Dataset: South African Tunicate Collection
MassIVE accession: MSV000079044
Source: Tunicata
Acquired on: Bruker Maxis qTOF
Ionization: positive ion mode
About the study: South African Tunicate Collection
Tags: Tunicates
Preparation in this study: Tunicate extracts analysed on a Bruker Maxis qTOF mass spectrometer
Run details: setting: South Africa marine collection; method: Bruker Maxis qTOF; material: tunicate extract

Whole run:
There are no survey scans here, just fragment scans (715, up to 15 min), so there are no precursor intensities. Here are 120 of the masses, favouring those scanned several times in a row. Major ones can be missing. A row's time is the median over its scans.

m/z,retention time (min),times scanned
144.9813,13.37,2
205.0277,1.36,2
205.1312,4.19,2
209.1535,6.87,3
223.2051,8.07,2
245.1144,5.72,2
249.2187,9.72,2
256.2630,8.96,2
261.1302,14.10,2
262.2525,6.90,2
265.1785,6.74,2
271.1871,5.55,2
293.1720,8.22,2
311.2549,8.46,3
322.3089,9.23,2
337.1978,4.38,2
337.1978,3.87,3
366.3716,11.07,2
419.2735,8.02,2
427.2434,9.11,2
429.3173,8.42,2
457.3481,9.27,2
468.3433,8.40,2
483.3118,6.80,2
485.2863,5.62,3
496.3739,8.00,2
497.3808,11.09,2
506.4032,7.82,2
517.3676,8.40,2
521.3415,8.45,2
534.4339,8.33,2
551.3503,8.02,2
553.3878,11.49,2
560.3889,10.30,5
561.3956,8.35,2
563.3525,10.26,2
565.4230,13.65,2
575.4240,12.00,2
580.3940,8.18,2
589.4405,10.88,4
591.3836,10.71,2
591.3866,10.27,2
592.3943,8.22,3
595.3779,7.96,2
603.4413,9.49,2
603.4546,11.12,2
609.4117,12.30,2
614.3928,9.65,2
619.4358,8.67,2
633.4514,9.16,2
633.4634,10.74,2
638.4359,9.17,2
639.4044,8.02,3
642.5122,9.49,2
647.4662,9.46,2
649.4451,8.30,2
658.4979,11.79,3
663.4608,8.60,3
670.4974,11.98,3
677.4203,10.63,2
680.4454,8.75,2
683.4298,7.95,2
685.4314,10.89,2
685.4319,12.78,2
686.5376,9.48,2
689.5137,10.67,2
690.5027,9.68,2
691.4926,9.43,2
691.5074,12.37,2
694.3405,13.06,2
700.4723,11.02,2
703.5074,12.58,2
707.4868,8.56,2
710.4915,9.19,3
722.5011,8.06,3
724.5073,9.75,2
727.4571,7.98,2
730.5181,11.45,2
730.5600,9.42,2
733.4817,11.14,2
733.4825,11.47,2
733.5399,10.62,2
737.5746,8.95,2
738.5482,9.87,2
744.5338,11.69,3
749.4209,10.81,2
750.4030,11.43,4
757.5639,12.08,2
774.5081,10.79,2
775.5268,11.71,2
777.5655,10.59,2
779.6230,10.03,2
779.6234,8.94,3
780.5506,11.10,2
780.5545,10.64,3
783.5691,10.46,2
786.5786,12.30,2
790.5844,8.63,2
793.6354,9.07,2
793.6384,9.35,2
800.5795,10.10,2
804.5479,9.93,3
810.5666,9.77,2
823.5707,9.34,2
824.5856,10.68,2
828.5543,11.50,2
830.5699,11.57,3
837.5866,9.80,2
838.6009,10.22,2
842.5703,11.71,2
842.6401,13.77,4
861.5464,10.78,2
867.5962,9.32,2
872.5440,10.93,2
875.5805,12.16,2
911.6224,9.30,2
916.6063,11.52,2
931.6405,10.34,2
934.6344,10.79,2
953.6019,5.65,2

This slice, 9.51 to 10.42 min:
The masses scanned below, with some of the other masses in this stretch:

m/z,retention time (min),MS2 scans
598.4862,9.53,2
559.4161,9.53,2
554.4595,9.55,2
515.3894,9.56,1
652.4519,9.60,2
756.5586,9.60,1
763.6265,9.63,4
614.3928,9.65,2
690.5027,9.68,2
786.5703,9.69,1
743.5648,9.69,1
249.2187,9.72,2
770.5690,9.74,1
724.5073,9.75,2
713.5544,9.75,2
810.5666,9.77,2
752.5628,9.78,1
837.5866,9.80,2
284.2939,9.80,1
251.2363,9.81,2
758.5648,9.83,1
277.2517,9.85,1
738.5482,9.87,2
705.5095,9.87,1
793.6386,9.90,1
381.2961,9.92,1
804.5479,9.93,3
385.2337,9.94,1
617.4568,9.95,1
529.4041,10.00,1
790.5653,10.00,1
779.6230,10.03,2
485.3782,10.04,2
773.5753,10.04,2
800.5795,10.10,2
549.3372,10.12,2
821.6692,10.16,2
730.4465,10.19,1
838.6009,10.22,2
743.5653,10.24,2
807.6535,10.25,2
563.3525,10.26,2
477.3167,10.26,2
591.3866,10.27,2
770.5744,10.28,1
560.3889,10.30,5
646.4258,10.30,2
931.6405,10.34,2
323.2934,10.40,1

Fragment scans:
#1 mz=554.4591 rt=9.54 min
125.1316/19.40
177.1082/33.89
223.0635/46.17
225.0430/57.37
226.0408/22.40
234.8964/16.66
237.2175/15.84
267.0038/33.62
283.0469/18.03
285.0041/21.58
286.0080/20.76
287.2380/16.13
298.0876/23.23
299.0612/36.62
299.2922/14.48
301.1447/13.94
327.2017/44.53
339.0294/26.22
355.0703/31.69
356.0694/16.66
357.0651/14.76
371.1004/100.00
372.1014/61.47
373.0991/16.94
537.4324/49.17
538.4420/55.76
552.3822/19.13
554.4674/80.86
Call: Reads as siloxane background ion. A better scan would help confirm this.

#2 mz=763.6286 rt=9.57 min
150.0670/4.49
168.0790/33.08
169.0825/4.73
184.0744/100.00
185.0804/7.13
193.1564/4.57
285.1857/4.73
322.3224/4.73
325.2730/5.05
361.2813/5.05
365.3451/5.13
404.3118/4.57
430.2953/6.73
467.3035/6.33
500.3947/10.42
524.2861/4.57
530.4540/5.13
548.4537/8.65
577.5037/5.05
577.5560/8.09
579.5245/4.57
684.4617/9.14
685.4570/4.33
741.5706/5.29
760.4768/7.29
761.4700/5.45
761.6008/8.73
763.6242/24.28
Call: A weak lead: PC O-34:1, C42H84NO7P, [M+NH4]+.
Peak assignments:
  168.0790 C5H15NO3P+
  193.1564 C8H21N2O3+
  285.1857 C19H25O2+
  325.2730 C20H37O3+
  365.3451 C24H45O2+
  430.2953 C19H45NO7P+
  577.5560 C38H73O3+
  579.5245 C32H72N2O4P+

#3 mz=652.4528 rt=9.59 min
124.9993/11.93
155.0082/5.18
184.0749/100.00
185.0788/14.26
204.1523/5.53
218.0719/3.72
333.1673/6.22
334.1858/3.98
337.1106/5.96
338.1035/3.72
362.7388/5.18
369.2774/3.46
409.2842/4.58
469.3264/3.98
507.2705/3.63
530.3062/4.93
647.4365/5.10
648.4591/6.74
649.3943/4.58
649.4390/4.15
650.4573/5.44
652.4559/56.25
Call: C33H67NO9P+; most likely C33H66NO9P as [M+H]+. No structure assigned. Likely class: Glycerophospholipids.
Peak assignments:
  124.9993 C2H6O4P+
  333.1673 C12H30O8P+
  652.4559 precursor

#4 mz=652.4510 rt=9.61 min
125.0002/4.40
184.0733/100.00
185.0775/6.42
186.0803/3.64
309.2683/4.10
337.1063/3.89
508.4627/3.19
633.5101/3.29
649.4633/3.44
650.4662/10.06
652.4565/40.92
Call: C33H67NO9P+; most likely C33H66NO9P as [M+H]+. No structure assigned. Likely class: Glycerophospholipids.
Peak assignments:
  125.0002 C2H6O4P+
  652.4565 precursor

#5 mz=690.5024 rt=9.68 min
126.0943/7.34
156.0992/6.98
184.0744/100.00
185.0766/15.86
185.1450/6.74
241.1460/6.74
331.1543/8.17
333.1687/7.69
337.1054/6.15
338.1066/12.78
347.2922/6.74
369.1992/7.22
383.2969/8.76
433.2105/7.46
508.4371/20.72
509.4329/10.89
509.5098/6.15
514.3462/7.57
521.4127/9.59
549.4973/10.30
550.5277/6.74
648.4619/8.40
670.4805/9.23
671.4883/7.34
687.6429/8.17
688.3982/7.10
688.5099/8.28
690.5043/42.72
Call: Level 3: PC 29:1 | C37H72NO8P | [M+H]+.
Peak assignments:
  508.4371 C31H58NO4+
  549.4973 C32H70O4P+
  648.4619 C34H67NO8P+ loss of C3H6
  690.5043 precursor

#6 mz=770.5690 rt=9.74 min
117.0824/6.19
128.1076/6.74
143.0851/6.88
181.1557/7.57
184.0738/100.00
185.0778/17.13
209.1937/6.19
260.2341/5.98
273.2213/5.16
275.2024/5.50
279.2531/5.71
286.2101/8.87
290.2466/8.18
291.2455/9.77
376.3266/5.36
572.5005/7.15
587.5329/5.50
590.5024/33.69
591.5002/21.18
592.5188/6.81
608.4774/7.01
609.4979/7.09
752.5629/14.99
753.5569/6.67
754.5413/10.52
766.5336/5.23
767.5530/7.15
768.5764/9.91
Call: Ion formula C43H81NO8P+; adduct and structure open. Likely class: Glycerophospholipids.
Peak assignments:
  128.1076 C7H14NO+
  143.0851 C11H11+
  273.2213 C19H29O+
  275.2024 C18H27O2+
  290.2466 C19H32NO+
  591.5002 C37H67O5+
  752.5629 C43H79NO7P+ loss of H2O
  754.5413 C42H77NO8P+ loss of CH4

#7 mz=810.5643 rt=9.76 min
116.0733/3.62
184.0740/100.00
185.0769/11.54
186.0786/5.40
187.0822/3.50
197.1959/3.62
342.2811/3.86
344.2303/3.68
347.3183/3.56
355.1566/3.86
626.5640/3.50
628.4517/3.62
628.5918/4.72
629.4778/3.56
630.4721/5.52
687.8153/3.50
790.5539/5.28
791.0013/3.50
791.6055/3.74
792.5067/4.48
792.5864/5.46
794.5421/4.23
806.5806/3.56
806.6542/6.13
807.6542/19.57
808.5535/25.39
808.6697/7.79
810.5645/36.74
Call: C45H81NO9P+; most likely C45H80NO9P as [M+H]+. No structure assigned. Likely class: Glycerophospholipids.

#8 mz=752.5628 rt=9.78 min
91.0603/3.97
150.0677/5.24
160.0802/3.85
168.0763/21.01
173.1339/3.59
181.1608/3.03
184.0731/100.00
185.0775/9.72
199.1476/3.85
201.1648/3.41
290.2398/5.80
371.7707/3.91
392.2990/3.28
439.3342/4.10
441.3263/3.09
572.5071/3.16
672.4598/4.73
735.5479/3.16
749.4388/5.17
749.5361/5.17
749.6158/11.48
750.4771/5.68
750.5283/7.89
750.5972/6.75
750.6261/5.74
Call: Ion formula probably C43H79NO7P+.
Peak assignments:
  439.3342 C26H48O3P+

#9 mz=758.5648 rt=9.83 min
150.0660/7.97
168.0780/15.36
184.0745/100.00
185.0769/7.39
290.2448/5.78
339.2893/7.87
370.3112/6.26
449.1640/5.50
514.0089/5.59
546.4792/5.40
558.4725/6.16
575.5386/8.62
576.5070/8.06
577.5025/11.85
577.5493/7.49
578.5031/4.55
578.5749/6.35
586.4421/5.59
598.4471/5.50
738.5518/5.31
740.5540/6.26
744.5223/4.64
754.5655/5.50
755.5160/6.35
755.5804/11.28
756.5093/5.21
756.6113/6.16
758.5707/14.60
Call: Fragments are those of a phosphatidylcholine. Mass fits PC 34:2, C42H80NO8P, as [M+H]+.
Peak assignments:
  168.0780 C5H15NO3P+
  339.2893 C21H39O3+
  370.3112 C25H40NO+
  575.5386 C38H71O3+
  586.4421 C29H65NO8P+
  598.4471 C30H65NO8P+
  758.5707 precursor

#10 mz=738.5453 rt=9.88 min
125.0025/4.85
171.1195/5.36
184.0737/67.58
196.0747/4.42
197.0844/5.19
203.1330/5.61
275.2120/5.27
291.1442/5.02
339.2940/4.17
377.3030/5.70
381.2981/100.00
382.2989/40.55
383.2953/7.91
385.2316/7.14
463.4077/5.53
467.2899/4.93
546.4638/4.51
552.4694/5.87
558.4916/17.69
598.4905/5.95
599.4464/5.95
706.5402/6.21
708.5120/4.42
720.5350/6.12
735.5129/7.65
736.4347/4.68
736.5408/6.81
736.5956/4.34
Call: Level 3: PC O-34:5 | C42H76NO7P | [M+H]+.
Peak assignments:
  377.3030 C24H41O3+
  381.2981 C23H41O4+
  467.2899 C26H44O5P+
  546.4638 C31H65NO4P+
  558.4916 C36H64NO3+
  599.4464 C34H64O6P+
  720.5350 C42H75NO6P+ loss of H2O

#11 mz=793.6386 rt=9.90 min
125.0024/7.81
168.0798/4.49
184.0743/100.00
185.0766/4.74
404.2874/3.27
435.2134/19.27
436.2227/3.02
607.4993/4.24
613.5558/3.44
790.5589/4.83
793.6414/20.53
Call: C43H90N2O8P+; most likely C43H86NO8P as [M+NH4]+. No structure assigned. Likely class: Glycerophospholipids.

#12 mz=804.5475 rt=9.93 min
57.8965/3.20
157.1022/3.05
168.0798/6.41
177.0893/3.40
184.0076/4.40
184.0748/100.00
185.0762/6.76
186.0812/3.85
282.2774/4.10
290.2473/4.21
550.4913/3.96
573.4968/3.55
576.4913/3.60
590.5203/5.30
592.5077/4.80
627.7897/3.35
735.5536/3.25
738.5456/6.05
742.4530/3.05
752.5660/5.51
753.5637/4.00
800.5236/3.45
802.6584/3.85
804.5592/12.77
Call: Ion formula probably C46H79NO8P+.
Peak assignments:
  282.2774 C18H36NO+
  290.2473 C19H32NO+
  738.5456 C42H77NO7P+ loss of C4H2O
  804.5592 precursor

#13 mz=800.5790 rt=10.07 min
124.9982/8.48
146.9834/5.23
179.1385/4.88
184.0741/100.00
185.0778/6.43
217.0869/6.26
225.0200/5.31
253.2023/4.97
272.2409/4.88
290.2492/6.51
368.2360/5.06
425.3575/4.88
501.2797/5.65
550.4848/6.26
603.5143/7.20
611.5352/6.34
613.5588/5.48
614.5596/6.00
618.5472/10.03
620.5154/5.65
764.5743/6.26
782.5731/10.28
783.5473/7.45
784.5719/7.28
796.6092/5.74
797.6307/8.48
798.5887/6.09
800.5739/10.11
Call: Probably PC 36:3;O, C44H82NO9P, as [M+H]+.
Peak assignments:
  146.9834 C4H4O4P+
  217.0869 C13H13O3+
  290.2492 C19H32NO+
  550.4848 C34H64NO4+
  613.5588 C41H73O3+
  618.5472 C39H72NO4+
  620.5154 C38H71NO3P+
  782.5731 C44H81NO8P+ loss of H2O
  800.5739 precursor

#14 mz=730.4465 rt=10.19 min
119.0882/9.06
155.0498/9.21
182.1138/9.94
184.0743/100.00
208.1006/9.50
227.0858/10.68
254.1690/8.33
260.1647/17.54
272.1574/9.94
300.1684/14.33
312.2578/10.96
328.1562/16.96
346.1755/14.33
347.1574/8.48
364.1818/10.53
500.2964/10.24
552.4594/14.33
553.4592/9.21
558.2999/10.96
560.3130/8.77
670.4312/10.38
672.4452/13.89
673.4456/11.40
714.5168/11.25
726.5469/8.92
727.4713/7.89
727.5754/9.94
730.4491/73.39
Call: Formula only (level 4): ion C41H65NO8P+; adduct uncertain.
Peak assignments:
  155.0498 C11H7O+
  227.0858 C18H11+
  260.1647 C16H22NO2+
  328.1562 C19H22NO4+
  500.2964 C29H43NO4P+
  553.4592 C37H61O3+
  558.2999 C31H45NO6P+
  560.3130 C31H47NO6P+
  730.4491 precursor

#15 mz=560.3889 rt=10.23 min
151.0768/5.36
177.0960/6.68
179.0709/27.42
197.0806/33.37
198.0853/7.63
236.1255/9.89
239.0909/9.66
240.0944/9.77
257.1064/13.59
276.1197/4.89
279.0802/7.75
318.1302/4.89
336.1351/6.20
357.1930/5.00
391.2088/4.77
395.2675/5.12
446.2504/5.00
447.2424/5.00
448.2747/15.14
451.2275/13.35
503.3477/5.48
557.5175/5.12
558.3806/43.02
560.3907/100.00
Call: Ion formula probably C31H55NNaO6+.

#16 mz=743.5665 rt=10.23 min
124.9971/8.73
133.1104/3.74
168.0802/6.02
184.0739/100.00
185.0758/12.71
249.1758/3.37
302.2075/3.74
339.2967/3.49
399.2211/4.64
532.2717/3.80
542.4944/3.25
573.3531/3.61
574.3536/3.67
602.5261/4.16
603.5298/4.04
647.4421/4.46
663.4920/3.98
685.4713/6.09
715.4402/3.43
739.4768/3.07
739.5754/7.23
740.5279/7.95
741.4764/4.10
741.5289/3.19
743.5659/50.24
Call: A weak lead: SM 36:3;O3, C41H79N2O7P, [M+H]+. A better scan would help confirm this.
Peak assignments:
  124.9971 C4HN2O3+
  168.0802 C12H10N+
  602.5261 C35H73NO4P+
  743.5659 precursor

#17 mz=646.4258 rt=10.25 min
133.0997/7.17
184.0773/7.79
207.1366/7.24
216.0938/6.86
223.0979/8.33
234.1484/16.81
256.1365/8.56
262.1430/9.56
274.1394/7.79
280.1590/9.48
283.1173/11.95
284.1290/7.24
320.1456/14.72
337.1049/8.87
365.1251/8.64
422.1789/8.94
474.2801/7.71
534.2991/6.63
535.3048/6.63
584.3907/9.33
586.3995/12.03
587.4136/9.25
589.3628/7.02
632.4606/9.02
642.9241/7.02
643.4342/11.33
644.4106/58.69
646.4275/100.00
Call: Ion formula probably C35H61NNaO8+. A better scan would help confirm this.
Peak assignments:
  223.0979 C12H15O4+
  284.1290 C17H18NO3+
  422.1789 C19H29NNaO8+
  474.2801 C25H41NNaO6+
  584.3907 C33H55NNaO6+ loss of C2H6O2
  646.4275 precursor

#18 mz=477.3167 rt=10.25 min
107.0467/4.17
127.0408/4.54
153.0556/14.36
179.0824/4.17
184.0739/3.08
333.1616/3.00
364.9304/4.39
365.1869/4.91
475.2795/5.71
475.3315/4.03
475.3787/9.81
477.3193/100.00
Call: Ion formula probably C26H46NaO6+. A better scan would help confirm this.

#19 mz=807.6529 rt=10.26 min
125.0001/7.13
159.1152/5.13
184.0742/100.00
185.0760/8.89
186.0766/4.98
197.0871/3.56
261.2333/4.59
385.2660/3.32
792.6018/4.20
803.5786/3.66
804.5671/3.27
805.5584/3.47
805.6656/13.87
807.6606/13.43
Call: Ion formula probably C44H92N2O8P+.
Peak assignments:
  125.0001 C2H6O4P+
  807.6606 precursor

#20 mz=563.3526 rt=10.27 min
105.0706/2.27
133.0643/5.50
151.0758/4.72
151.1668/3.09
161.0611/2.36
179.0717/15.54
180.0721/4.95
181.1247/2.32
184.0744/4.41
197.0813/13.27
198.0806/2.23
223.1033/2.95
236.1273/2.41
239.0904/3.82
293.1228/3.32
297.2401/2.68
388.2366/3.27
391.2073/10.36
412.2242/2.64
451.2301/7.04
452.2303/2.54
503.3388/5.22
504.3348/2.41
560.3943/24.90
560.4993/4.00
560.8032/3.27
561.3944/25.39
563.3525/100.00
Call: Ion formula probably C30H52NaO8+.

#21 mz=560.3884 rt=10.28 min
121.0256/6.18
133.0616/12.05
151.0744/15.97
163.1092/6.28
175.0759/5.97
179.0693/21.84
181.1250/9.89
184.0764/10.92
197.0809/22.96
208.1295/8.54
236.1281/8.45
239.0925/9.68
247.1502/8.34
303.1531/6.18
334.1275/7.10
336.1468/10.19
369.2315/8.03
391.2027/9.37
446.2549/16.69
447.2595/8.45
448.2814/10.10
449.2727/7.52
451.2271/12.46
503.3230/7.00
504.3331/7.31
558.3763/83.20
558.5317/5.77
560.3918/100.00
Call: Ion formula probably C31H55NNaO6+. A better scan would help confirm this.
Peak assignments:
  121.0256 C5H6NaO2+
  133.0616 C7H10NaO+
  163.1092 C9H16NaO+
  175.0759 C11H11O2+
  197.0809 C10H13O4+
  208.1295 C10H19NNaO2+
  239.0925 C12H15O5+
  247.1502 C19H19+
  334.1275 C15H21NNaO6+
  446.2549 C23H37NNaO6+
  504.3331 C27H47NNaO6+ loss of C4H8
  560.3918 precursor

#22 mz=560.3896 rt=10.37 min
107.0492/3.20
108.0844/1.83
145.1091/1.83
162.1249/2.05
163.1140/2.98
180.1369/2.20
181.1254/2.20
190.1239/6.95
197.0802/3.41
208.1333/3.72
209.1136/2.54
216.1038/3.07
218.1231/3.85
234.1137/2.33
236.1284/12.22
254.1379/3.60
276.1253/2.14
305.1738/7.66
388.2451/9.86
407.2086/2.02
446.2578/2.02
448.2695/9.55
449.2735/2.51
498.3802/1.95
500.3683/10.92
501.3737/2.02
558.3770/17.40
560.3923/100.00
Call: C31H55NNaO6+; most likely C31H55NO6 as [M+Na]+. No structure assigned.
Peak assignments:
  107.0492 C7H7O+
  162.1249 C9H17NNa+
  180.1369 C9H19NNaO+
  190.1239 C12H16NO+
  208.1333 C12H18NO2+
  209.1136 C10H18NaO3+
  216.1038 C13H14NO2+
  234.1137 C13H16NO3+
  236.1284 C13H18NO3+
  276.1253 C15H18NO4+
  388.2451 C21H35NNaO4+
  448.2695 C23H39NNaO6+
  500.3683 C29H51NNaO4+ loss of C2H4O2
  560.3923 precursor

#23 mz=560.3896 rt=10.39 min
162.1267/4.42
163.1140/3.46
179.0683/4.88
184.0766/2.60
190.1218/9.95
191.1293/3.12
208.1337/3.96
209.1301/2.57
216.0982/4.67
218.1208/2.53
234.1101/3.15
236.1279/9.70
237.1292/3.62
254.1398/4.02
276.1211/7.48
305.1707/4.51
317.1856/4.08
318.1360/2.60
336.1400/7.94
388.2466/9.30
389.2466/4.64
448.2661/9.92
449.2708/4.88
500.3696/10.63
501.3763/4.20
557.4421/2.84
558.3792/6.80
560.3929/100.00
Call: C31H55NNaO6+; most likely C31H55NO6 as [M+Na]+. No structure assigned.
Peak assignments:
  179.0683 C8H12NaO3+
  191.1293 C9H19O4+
  208.1337 C12H18NO2+
  216.0982 C11H15NNaO2+
  234.1101 C11H17NNaO3+
  254.1398 C13H20NO4+
  276.1211 C13H19NNaO4+
  305.1707 C16H26NaO4+
  336.1400 C15H23NNaO6+
  388.2466 C21H35NNaO4+
  448.2661 C23H39NNaO6+
  500.3696 C29H51NNaO4+ loss of C2H4O2
  560.3929 precursor

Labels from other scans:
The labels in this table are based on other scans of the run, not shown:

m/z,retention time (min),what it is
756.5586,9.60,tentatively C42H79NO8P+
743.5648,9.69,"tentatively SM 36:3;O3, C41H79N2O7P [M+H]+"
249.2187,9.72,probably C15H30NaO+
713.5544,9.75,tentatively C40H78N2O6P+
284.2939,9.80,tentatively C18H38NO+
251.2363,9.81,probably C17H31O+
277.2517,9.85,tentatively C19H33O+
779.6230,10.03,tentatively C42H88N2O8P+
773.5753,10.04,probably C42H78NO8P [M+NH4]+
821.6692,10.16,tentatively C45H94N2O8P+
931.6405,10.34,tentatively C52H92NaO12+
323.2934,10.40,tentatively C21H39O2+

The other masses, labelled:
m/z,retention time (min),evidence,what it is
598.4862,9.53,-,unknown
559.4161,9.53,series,"probably an ethoxylated polymer, one of a series with steps of C2H4O"
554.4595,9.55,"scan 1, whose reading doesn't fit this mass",unknown
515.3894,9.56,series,"probably an ethoxylated polymer, one of a series with steps of C2H4O"
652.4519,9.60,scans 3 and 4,probably C33H66NO9P [M+H]+
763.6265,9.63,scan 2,"tentatively PC O-34:1, C42H84NO7P [M+NH4]+"
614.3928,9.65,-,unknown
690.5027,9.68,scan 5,"PC 29:1, C37H72NO8P [M+H]+"
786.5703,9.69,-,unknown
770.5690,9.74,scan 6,C43H81NO8P+
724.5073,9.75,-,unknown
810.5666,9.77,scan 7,probably C45H80NO9P [M+H]+
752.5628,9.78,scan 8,tentatively C43H79NO7P+
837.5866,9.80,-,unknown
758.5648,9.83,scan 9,"PC 34:2, C42H80NO8P [M+H]+"
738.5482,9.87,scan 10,"PC O-34:5, C42H76NO7P [M+H]+"
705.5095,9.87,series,"probably an ethoxylated polymer, one of a series with steps of C2H4O"
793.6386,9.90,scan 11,probably C43H86NO8P [M+NH4]+
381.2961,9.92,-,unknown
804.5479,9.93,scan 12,tentatively C46H79NO8P+
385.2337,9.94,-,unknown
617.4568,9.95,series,"probably an ethoxylated polymer, one of a series with steps of C2H4O"
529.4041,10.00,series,"probably an ethoxylated polymer, one of a series with steps of C2H4O"
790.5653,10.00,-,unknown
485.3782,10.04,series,"probably an ethoxylated polymer, one of a series with steps of C2H4O"
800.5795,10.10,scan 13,"likely PC 36:3;O, C44H82NO9P [M+H]+"
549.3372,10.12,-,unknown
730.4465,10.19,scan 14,C41H65NO8P+
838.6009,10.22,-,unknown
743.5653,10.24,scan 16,"tentatively SM 36:3;O3, C41H79N2O7P [M+H]+"
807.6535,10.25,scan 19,tentatively C44H92N2O8P+
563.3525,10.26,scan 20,tentatively C30H52NaO8+
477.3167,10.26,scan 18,tentatively C26H46NaO6+
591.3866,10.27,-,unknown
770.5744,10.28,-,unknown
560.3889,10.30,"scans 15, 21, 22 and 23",probably C31H55NO6 [M+Na]+
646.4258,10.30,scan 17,tentatively C35H61NNaO8+